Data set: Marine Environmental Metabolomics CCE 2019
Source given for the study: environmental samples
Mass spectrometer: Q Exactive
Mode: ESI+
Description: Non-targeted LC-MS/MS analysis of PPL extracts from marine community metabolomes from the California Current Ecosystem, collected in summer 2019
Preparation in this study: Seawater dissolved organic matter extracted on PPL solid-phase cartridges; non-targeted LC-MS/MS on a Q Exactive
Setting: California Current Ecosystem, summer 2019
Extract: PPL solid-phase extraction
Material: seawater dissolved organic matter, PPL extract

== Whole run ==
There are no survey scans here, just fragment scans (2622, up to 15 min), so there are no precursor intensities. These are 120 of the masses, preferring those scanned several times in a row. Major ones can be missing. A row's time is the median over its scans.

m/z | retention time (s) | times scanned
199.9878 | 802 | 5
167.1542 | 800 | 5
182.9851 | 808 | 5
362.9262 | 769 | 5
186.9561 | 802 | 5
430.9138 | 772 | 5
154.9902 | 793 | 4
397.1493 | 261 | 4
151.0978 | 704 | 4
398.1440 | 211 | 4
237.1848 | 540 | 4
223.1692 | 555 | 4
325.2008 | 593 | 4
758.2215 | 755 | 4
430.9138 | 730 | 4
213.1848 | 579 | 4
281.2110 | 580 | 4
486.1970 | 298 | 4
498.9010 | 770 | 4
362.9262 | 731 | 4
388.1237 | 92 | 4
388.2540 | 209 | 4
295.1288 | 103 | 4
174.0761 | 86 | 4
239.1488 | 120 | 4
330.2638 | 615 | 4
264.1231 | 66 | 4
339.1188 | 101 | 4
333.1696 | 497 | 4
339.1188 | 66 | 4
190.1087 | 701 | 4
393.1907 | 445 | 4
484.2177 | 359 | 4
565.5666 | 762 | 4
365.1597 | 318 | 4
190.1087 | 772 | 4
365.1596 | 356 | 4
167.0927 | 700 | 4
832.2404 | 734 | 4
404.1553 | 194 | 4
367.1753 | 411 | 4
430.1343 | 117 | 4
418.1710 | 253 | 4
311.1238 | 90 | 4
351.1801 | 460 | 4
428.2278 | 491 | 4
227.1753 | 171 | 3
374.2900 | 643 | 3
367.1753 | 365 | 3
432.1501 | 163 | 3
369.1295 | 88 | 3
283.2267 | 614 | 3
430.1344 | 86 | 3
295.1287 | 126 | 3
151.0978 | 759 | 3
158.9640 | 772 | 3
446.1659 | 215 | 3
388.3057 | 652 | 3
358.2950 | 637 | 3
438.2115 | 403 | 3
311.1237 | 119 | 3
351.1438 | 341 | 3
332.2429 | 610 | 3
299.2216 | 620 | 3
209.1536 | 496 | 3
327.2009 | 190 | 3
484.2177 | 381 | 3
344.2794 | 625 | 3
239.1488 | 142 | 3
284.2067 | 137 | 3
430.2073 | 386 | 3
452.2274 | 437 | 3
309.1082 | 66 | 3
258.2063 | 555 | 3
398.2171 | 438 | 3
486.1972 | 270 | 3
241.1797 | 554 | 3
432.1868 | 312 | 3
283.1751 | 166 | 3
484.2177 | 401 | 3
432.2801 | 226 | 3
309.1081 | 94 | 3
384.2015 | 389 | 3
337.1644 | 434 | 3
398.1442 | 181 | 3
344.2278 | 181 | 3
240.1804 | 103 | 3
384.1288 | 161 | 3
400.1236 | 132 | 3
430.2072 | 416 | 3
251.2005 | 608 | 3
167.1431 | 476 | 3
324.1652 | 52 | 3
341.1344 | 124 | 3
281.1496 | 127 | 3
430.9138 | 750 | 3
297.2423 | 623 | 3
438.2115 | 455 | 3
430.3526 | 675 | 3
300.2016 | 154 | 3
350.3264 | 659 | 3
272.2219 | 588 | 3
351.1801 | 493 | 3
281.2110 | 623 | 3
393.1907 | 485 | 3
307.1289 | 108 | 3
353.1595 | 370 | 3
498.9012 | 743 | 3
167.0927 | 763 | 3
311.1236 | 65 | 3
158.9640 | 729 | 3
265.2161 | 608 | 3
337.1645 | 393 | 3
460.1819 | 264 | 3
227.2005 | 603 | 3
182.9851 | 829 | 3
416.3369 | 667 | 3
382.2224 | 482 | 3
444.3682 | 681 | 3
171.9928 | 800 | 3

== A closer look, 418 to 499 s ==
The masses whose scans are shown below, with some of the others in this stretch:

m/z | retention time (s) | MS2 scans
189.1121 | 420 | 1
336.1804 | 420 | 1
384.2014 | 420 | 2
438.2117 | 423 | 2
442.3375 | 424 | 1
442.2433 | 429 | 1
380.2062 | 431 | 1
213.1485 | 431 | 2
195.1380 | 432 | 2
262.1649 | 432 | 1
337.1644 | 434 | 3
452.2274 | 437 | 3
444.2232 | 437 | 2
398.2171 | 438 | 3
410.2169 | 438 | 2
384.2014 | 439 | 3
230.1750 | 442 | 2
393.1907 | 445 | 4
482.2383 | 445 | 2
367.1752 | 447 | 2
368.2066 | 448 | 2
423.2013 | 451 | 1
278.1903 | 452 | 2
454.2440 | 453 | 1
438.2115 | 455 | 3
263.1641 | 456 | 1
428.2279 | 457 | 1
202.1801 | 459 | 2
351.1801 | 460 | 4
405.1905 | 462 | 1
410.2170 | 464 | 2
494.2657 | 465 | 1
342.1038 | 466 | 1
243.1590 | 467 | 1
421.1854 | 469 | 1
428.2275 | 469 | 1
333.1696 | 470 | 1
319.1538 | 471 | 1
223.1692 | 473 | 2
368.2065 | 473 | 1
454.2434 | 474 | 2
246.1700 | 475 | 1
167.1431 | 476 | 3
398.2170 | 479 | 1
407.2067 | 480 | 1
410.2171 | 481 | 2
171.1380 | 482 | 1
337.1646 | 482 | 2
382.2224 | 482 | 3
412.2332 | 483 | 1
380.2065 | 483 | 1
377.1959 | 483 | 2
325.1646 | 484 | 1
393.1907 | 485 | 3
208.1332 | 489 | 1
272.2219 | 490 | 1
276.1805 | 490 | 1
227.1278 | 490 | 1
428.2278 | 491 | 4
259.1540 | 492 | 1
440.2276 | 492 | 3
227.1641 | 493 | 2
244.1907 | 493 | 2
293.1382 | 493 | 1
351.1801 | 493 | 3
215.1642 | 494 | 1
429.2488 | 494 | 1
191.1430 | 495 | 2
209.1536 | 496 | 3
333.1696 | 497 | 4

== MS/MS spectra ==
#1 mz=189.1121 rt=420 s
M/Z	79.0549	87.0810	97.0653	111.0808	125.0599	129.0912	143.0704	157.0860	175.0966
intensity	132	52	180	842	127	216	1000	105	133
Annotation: Ion C9H17O4+, likely [M+H]+ of C9H16O4; structure open. Estimated probability 0.97.
Annotated peaks: 79.0549 C6H7+ | 87.0810 C5H11O+ | 97.0653 C6H9O+ (C3H8O3 lost) | 111.0808 C7H11O+ (C2H6O3 lost) | 125.0599 C7H9O2+ | 129.0912 C7H13O2+ (C2H4O2 lost) | 143.0704 C7H11O3+ (C2H6O lost) | 157.0860 C8H13O3+ (CH4O lost) | 175.0966 C8H15O4+ (CH2 lost)

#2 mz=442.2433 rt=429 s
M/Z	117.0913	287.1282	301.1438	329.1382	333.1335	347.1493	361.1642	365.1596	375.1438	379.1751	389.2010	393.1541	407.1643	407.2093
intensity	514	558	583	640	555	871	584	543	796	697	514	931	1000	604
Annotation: Ion C22H36NO8+, likely [M+NH4]+ of C22H32O8; structure open.

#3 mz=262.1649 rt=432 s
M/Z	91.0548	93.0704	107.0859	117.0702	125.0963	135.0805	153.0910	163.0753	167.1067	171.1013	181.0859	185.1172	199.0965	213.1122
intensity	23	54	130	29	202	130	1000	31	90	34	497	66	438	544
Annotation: Ion C12H24NO5+, likely [M+NH4]+ of C12H20O5; structure open. Estimated probability 0.99.
Possible structures for C12H20O5 [M+NH4]+ (probability): dimethyl 4-oxodecanedioate, COC(=O)CCCCCC(=O)CCC(=O)OC (0.42) | dimethyl 5-oxodecanedioate, COC(=O)CCCCC(=O)CCCC(=O)OC (0.04) | something else (0.54)
Annotated peaks: 93.0704 C7H9+ | 107.0859 C8H11+ | 125.0963 C8H13O+ | 135.0805 C9H11O+ | 153.0910 C9H13O2+ | 167.1067 C10H15O2+ | 181.0859 C10H13O3+ | 185.1172 C10H17O3+ (C2H7NO2 lost) | 199.0965 C10H15O4+ | 213.1122 C11H17O4+

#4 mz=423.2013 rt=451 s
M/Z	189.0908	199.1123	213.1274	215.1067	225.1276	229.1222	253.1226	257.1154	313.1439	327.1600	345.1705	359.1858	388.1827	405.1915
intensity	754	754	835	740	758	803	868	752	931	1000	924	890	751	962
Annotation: Ion C22H31O8+, likely [M+H]+ of C22H30O8; structure open. Estimated probability 0.90.
Annotated peaks: 189.0908 C12H13O2+ | 199.1123 C14H15O+ | 213.1274 C15H17O+ | 215.1067 C14H15O2+ | 225.1276 C16H17O+ | 229.1222 C15H17O2+ | 313.1439 C19H21O4+ | 327.1600 C20H23O4+ | 345.1705 C20H25O5+ (C2H6O3 lost) | 359.1858 C21H27O5+ (CH2O2 + H2O lost) | 405.1915 C22H29O7+ (H2O lost)

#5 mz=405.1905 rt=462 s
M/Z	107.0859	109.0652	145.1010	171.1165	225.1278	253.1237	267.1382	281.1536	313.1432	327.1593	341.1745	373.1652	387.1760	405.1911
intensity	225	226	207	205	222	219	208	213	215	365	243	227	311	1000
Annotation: Ion C22H29O7+, likely [M+H]+ of C22H28O7; structure open. Estimated probability 0.81.
Annotated peaks: 107.0859 C8H11+ | 109.0652 C7H9O+ | 145.1010 C11H13+ | 171.1165 C13H15+ | 225.1278 C16H17O+ | 253.1237 C17H17O2+ | 267.1382 C18H19O2+ | 327.1593 C20H23O4+ (C2H6O3 lost) | 373.1652 C21H25O6+ (CH4O lost) | 405.1911 C22H29O7+ (precursor)

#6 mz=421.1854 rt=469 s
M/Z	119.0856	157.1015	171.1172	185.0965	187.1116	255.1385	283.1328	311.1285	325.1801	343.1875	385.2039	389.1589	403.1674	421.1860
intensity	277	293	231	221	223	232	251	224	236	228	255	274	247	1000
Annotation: Ion C22H29O8+, likely [M+H]+ of C22H28O8; structure open. Estimated probability 0.83.
Annotated peaks: 119.0856 C9H11+ | 157.1015 C12H13+ | 171.1172 C13H15+ | 185.0965 C13H13O+ | 187.1116 C13H15O+ | 255.1385 C17H19O2+ | 311.1285 C19H19O4+ | 325.1801 C21H25O3+ (CH4O5 lost) | 421.1860 C22H29O8+ (precursor)

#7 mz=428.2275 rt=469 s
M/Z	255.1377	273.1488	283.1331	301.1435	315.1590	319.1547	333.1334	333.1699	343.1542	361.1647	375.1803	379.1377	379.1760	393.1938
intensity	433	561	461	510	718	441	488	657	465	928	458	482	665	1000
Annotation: Ion C21H34NO8+, likely [M+NH4]+ of C21H30O8; structure open.

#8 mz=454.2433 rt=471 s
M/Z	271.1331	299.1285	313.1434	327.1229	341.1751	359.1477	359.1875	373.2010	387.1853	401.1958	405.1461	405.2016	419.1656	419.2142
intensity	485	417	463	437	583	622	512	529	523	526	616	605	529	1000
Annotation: Ion C23H36NO8+, likely [M+NH4]+ of C23H32O8; structure open.

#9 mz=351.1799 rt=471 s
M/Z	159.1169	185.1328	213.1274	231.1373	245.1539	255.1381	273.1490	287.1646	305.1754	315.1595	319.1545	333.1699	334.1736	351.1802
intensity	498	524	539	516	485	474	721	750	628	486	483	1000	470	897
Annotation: Ion C19H27O6+, likely [M+H]+ of C19H26O6; structure open. Estimated probability 0.89.
Annotated peaks: 159.1169 C12H15+ | 185.1328 C14H17+ | 213.1274 C15H17O+ | 245.1539 C16H21O2+ | 255.1381 C17H19O2+ | 273.1490 C17H21O3+ (C2H6O3 lost) | 287.1646 C18H23O3+ (CH2O2 + H2O lost) | 305.1754 C18H25O4+ (CH2O2 lost) | 315.1595 C19H23O4+ (2 H2O lost) | 319.1545 C18H23O5+ (CH4O lost) | 351.1802 C19H27O6+ (precursor)

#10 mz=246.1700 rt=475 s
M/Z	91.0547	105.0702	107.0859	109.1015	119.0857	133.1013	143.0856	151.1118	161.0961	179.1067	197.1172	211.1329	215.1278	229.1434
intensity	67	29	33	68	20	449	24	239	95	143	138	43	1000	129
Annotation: Ion C12H24NO4+, likely [M+NH4]+ of C12H20O4; structure open. Estimated probability 0.99.
Possible structures for C12H20O4 [M+NH4]+ (probability): COC(=O)CCCCCCC1CCC(=O)O1 (in silico) (0.06) | something else (0.94)
Annotated peaks: 91.0547 C7H7+ | 109.1015 C8H13+ | 133.1013 C10H13+ | 151.1118 C10H15O+ | 161.0961 C11H13O+ | 179.1067 C11H15O2+ | 197.1172 C11H17O3+ | 211.1329 C12H19O3+ (H2O + NH3 lost) | 215.1278 C11H19O4+ (CH5N lost) | 229.1434 C12H21O4+ (NH3 lost)

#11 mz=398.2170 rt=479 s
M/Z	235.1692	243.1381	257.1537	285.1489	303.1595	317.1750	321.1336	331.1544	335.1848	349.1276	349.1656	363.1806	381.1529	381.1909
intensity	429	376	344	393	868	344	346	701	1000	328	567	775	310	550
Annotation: Ion C20H32NO7+, likely [M+NH4]+ of C20H28O7; structure open. Estimated probability 0.97.
Annotated peaks: 235.1692 C15H23O2+ | 257.1537 C17H21O2+ | 285.1489 C18H21O3+ | 303.1595 C18H23O4+ | 317.1750 C19H25O4+ | 321.1336 C17H21O6+ | 331.1544 C19H23O5+ | 349.1656 C19H25O6+ | 363.1806 C20H27O6+ (H2O + NH3 lost)

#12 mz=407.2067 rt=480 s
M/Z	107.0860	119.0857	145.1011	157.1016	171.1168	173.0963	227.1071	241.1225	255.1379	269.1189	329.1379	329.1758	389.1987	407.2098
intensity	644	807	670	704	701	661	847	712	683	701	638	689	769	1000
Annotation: Ion C22H31O7+, likely [M+H]+ of C22H30O7; structure open. Estimated probability 0.72.
Annotated peaks: 107.0860 C8H11+ | 119.0857 C9H11+ | 145.1011 C11H13+ | 157.1016 C12H13+ | 171.1168 C13H15+ | 173.0963 C12H13O+ | 227.1071 C15H15O2+ | 241.1225 C16H17O2+ | 255.1379 C17H19O2+ | 329.1758 C20H25O4+ (C2H6O3 lost) | 407.2098 C22H31O7+ (precursor)

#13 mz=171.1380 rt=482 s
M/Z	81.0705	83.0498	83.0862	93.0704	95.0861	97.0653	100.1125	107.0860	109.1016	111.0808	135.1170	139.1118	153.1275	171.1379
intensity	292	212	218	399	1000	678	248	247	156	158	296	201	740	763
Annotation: Ion formula C10H19O2+; adduct and structure open. Estimated probability 1.00.
Annotated peaks: 81.0705 C6H9+ (C4H10O2 lost) | 83.0498 C5H7O+ (C5H12O lost) | 83.0862 C6H11+ (C4H8O2 lost) | 93.0704 C7H9+ | 95.0861 C7H11+ (C3H8O2 lost) | 97.0653 C6H9O+ (C4H10O lost) | 107.0860 C8H11+ | 109.1016 C8H13+ (C2H6O2 lost) | 111.0808 C7H11O+ (C3H8O lost) | 135.1170 C10H15+ (2 H2O lost) | 139.1118 C9H15O+ (CH4O lost) | 153.1275 C10H17O+ (H2O lost) | 171.1379 C10H19O2+ (precursor)

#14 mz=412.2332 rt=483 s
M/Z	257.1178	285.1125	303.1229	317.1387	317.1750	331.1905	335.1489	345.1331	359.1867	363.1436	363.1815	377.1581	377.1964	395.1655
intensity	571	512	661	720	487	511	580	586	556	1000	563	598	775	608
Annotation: Ion C21H34NO7+, likely [M+NH4]+ of C21H30O7; structure open.

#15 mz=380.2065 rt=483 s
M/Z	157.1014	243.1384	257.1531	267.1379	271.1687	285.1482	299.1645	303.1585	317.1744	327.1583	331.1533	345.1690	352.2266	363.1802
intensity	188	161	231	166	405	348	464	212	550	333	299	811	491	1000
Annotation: Ion formula probably C20H30NO6+. This ion alone may not settle the call.

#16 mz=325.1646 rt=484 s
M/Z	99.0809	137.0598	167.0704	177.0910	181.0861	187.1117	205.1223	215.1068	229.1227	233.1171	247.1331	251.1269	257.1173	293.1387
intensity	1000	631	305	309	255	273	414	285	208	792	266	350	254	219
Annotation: Ion C17H25O6+, likely [M+H]+ of C17H24O6; structure open. Estimated probability 0.85.
Annotated peaks: 99.0809 C6H11O+ | 137.0598 C8H9O2+ | 167.0704 C9H11O3+ | 177.0910 C11H13O2+ | 181.0861 C10H13O3+ | 187.1117 C13H15O+ | 205.1223 C13H17O2+ | 215.1068 C14H15O2+ | 229.1227 C15H17O2+ | 233.1171 C14H17O3+ (C3H8O3 lost) | 247.1331 C15H19O3+ (C2H6O3 lost) | 257.1173 C16H17O3+ | 293.1387 C16H21O5+ (CH4O lost)

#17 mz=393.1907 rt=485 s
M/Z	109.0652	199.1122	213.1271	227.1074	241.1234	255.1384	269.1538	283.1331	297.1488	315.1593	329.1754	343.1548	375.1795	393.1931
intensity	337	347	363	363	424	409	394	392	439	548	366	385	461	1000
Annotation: Ion C21H29O7+, likely [M+H]+ of C21H28O7; structure open. Estimated probability 0.86.
Annotated peaks: 109.0652 C7H9O+ | 199.1122 C14H15O+ | 227.1074 C15H15O2+ | 241.1234 C16H17O2+ | 255.1384 C17H19O2+ | 269.1538 C18H21O2+ | 283.1331 C18H19O3+ | 297.1488 C19H21O3+ | 315.1593 C19H23O4+ (C2H6O3 lost) | 329.1754 C20H25O4+ (CH2O2 + H2O lost) | 343.1548 C20H23O5+ | 393.1931 C21H29O7+ (precursor)

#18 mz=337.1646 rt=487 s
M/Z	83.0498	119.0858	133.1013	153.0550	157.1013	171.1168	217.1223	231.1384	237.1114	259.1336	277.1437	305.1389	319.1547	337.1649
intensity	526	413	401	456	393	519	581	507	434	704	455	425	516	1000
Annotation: Ion C18H25O6+, likely [M+H]+ of C18H24O6; structure open. Estimated probability 0.83.
Annotated peaks: 83.0498 C5H7O+ | 119.0858 C9H11+ | 133.1013 C10H13+ | 153.0550 C8H9O3+ | 157.1013 C12H13+ | 171.1168 C13H15+ | 217.1223 C14H17O2+ | 231.1384 C15H19O2+ | 259.1336 C16H19O3+ (C2H6O3 lost) | 277.1437 C16H21O4+ (C2H4O2 lost) | 305.1389 C17H21O5+ (CH4O lost) | 319.1547 C18H23O5+ (H2O lost) | 337.1649 C18H25O6+ (precursor)

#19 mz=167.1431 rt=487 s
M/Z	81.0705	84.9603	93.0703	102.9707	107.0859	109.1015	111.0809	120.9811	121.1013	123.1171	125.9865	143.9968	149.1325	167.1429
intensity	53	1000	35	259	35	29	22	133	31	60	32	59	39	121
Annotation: Ion formula C11H19O+; adduct and structure open. Much of the strong signal is not assigned to this ion.

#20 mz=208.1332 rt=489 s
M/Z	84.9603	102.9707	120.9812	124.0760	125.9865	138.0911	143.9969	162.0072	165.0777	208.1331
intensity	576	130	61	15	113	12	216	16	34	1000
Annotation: Ion formula probably C12H18NO2+. The call may need more than this one scan.

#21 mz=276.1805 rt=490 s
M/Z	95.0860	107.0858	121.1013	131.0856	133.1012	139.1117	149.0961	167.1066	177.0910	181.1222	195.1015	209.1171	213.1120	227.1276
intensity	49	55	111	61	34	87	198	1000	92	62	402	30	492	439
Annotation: Ion C13H26NO5+, likely [M+NH4]+ of C13H22O5; structure open. Estimated probability 1.00.
Possible structures for C13H22O5 [M+NH4]+ (probability): dimethyl 4-oxoundecanedioate, COC(=O)CCCCCCC(=O)CCC(=O)OC (0.43) | dimethyl 6-oxoundecanedioate, COC(=O)CCCCC(=O)CCCCC(=O)OC (0.09) | dimethyl 5-oxoundecanedioate, COC(=O)CCCCCC(=O)CCCC(=O)OC (0.06) | dimethyl 2-(4-oxobutyl)heptanedioate, COC(=O)CCCCC(CCCC=O)C(=O)OC (0.06) | something else (0.36)
Annotated peaks: 95.0860 C7H11+ | 107.0858 C8H11+ | 121.1013 C9H13+ | 131.0856 C10H11+ | 139.1117 C9H15O+ | 149.0961 C10H13O+ | 167.1066 C10H15O2+ | 177.0910 C11H13O2+ | 181.1222 C11H17O2+ | 195.1015 C11H15O3+ | 213.1120 C11H17O4+ | 227.1276 C12H19O4+

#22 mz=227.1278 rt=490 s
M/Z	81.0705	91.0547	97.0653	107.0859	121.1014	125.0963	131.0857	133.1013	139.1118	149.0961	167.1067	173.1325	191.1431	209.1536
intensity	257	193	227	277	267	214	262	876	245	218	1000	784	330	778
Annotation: Ion C12H19O4+, likely [M+H]+ of C12H18O4; structure open. Estimated probability 0.71.
Annotated peaks: 81.0705 C6H9+ | 91.0547 C7H7+ | 97.0653 C6H9O+ | 107.0859 C8H11+ | 121.1014 C9H13+ | 125.0963 C8H13O+ | 131.0857 C10H11+ | 133.1013 C10H13+ (C2H6O4 lost) | 139.1118 C9H15O+ (C3H4O3 lost) | 149.0961 C10H13O+ (C2H6O3 lost) | 167.1067 C10H15O2+ (C2H4O2 lost)

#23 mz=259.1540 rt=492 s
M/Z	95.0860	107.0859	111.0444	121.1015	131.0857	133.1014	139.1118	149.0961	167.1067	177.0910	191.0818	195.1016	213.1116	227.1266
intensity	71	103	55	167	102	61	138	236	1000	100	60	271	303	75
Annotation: Elutes with scan 21, and the two masses fit one molecule, C13H22O5, as [M+NH4]+ there and [M+H]+ here. [M+H]+ of C13H22O5; a weak lead is dimethyl 4-oxoundecanedioate, COC(=O)CCCCCCC(=O)CCC(=O)OC or something close to it. Estimated probability 0.50.
Possible structures for C13H22O5 [M+H]+ (probability): dimethyl 4-oxoundecanedioate, COC(=O)CCCCCCC(=O)CCC(=O)OC (0.14) | something else (0.86)
Annotated peaks: 95.0860 C7H11+ | 107.0859 C8H11+ | 111.0444 C6H7O2+ | 121.1015 C9H13+ | 131.0857 C10H11+ | 133.1014 C10H13+ | 139.1118 C9H15O+ | 149.0961 C10H13O+ | 167.1067 C10H15O2+ (C3H8O3 lost) | 177.0910 C11H13O2+ | 195.1016 C11H15O3+

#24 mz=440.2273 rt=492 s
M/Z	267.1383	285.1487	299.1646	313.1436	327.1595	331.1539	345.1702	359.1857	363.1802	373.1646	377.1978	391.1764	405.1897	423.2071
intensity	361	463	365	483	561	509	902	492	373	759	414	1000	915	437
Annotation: Ion C22H34NO8+, likely [M+NH4]+ of C22H30O8; structure open.

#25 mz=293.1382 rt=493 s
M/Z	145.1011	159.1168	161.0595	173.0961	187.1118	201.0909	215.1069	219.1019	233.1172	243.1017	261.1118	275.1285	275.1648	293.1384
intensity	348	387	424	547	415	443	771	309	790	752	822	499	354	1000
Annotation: Ion formula C16H21O5+; adduct and structure open. Estimated probability 1.00.
Annotated peaks: 145.1011 C11H13+ | 159.1168 C12H15+ | 161.0595 C10H9O2+ | 173.0961 C12H13O+ | 187.1118 C13H15O+ | 201.0909 C13H13O2+ (C3H8O3 lost) | 215.1069 C14H15O2+ (C2H6O3 lost) | 219.1019 C13H15O3+ (C3H6O2 lost) | 233.1172 C14H17O3+ (C2H4O2 lost) | 243.1017 C15H15O3+ | 275.1285 C16H19O4+ (H2O lost) | 293.1384 C16H21O5+ (precursor)

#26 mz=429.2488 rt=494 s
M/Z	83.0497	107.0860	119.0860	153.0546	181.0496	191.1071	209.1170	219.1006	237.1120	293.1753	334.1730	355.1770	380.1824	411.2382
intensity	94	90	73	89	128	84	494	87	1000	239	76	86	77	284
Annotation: Ion C22H37O8+, likely [M+H]+ of C22H36O8; structure open. Estimated probability 0.90.
Annotated peaks: 83.0497 C5H7O+ | 107.0860 C8H11+ | 119.0860 C9H11+ | 153.0546 C8H9O3+ | 181.0496 C9H9O4+ | 191.1071 C12H15O2+ | 237.1120 C13H17O4+ | 293.1753 C17H25O4+ | 355.1770 C18H27O7+ (C4H10O lost) | 411.2382 C22H35O7+ (H2O lost)

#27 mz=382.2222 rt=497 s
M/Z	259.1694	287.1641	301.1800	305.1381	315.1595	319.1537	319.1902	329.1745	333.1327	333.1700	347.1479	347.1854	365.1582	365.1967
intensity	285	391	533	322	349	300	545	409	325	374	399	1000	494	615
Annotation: Ion C20H32NO6+, likely [M+NH4]+ of C20H28O6; structure open.

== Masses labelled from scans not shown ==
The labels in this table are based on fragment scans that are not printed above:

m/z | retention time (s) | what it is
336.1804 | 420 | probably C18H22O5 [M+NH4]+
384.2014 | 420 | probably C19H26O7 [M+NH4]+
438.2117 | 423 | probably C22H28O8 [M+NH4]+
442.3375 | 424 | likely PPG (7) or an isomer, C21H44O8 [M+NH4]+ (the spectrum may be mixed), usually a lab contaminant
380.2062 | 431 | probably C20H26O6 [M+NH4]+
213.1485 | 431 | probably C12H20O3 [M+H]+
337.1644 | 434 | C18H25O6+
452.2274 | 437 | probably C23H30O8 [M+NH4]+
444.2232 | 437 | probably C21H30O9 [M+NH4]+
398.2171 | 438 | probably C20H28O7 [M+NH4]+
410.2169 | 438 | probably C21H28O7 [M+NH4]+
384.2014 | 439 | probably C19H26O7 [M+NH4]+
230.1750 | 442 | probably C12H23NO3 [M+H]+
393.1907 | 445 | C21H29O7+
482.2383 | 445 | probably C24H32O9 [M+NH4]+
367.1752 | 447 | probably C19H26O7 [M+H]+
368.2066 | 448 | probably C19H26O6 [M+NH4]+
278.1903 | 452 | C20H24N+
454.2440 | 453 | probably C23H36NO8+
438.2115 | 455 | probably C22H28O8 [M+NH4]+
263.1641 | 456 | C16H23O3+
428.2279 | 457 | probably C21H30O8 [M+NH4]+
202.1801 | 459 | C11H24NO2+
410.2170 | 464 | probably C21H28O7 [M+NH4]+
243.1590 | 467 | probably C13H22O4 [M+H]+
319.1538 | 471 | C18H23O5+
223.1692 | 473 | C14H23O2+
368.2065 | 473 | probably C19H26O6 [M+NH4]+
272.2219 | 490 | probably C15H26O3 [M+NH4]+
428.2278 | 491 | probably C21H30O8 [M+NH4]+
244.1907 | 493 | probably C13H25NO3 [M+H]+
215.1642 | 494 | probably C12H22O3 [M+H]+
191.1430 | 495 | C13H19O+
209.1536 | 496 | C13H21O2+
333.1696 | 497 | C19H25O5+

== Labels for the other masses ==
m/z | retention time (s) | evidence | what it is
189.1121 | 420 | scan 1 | probably C9H16O4 [M+H]+
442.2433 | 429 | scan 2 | probably C22H32O8 [M+NH4]+
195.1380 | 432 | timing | probably [M+H-H2O]+ of the molecule that gives 213.1485 (C12H20O3)
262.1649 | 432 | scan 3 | probably C12H20O5 [M+NH4]+
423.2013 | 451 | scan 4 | probably C22H30O8 [M+H]+
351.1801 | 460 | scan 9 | probably C19H26O6 [M+H]+
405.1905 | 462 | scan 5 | probably C22H28O7 [M+H]+
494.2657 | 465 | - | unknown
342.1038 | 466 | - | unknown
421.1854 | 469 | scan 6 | probably C22H28O8 [M+H]+
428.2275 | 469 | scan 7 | probably C21H30O8 [M+NH4]+
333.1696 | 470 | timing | probably [M+H-H2O]+ of the molecule that gives 368.2065 (C19H26O6)
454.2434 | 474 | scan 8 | probably C23H32O8 [M+NH4]+
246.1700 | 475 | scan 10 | probably C12H20O4 [M+NH4]+
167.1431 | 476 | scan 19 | probably C11H19O+ (the spectrum may be mixed)
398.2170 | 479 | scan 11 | probably C20H28O7 [M+NH4]+
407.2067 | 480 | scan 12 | probably C22H30O7 [M+H]+
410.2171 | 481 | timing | probably [M+NH4]+ of the molecule that gives 393.1907 (C21H28O7)
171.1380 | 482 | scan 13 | C10H19O2+
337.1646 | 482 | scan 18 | probably C18H24O6 [M+H]+
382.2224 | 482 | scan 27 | probably C20H28O6 [M+NH4]+
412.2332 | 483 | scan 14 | probably C21H30O7 [M+NH4]+
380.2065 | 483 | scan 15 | tentatively C20H30NO6+
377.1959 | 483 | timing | probably [M+H-H2O]+ of the molecule that gives 412.2332 (C21H30O7)
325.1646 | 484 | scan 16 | probably C17H24O6 [M+H]+
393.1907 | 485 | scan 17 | probably C21H28O7 [M+H]+
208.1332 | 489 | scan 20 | tentatively C12H18NO2+
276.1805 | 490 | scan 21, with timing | probably [M+NH4]+ of the molecule that gives 259.1540 (tentatively dimethyl 4-oxoundecanedioate or an isomer)
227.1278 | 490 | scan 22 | probably C12H18O4 [M+H]+
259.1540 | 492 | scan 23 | tentatively dimethyl 4-oxoundecanedioate or an isomer, C13H22O5 [M+H]+
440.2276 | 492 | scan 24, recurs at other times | probably C22H30O8 [M+NH4]+ (perhaps background, or a peak's tail)
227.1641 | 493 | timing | probably [M+H-NH3]+ of the molecule that gives 244.1907 (C13H25NO3)
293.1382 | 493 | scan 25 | C16H21O5+
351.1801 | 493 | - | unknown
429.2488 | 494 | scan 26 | probably C22H36O8 [M+H]+

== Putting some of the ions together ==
- At 431 s, 2 masses probably come from one molecule, C12H20O3: 213.1485 [M+H]+ and 195.1380 [M+H-H2O]+.
- At 473 s, 2 masses probably come from one molecule, C19H26O6: 368.2065 [M+NH4]+ and 333.1696 [M+H-H2O]+.
- At 483 s, 2 masses probably come from one molecule, C21H30O7: 412.2332 [M+NH4]+ and 377.1959 [M+H-H2O]+.
- At 485 s, 2 masses probably come from one molecule, C21H28O7: 393.1907 [M+H]+ and 410.2171 [M+NH4]+.
- At 492 s, 2 masses probably come from one molecule, tentatively dimethyl 4-oxoundecanedioate or an isomer (C13H22O5): 259.1540 [M+H]+ and 276.1805 [M+NH4]+.
- At 493 s, 2 masses probably come from one molecule, C13H25NO3: 244.1907 [M+H]+ and 227.1641 [M+H-NH3]+.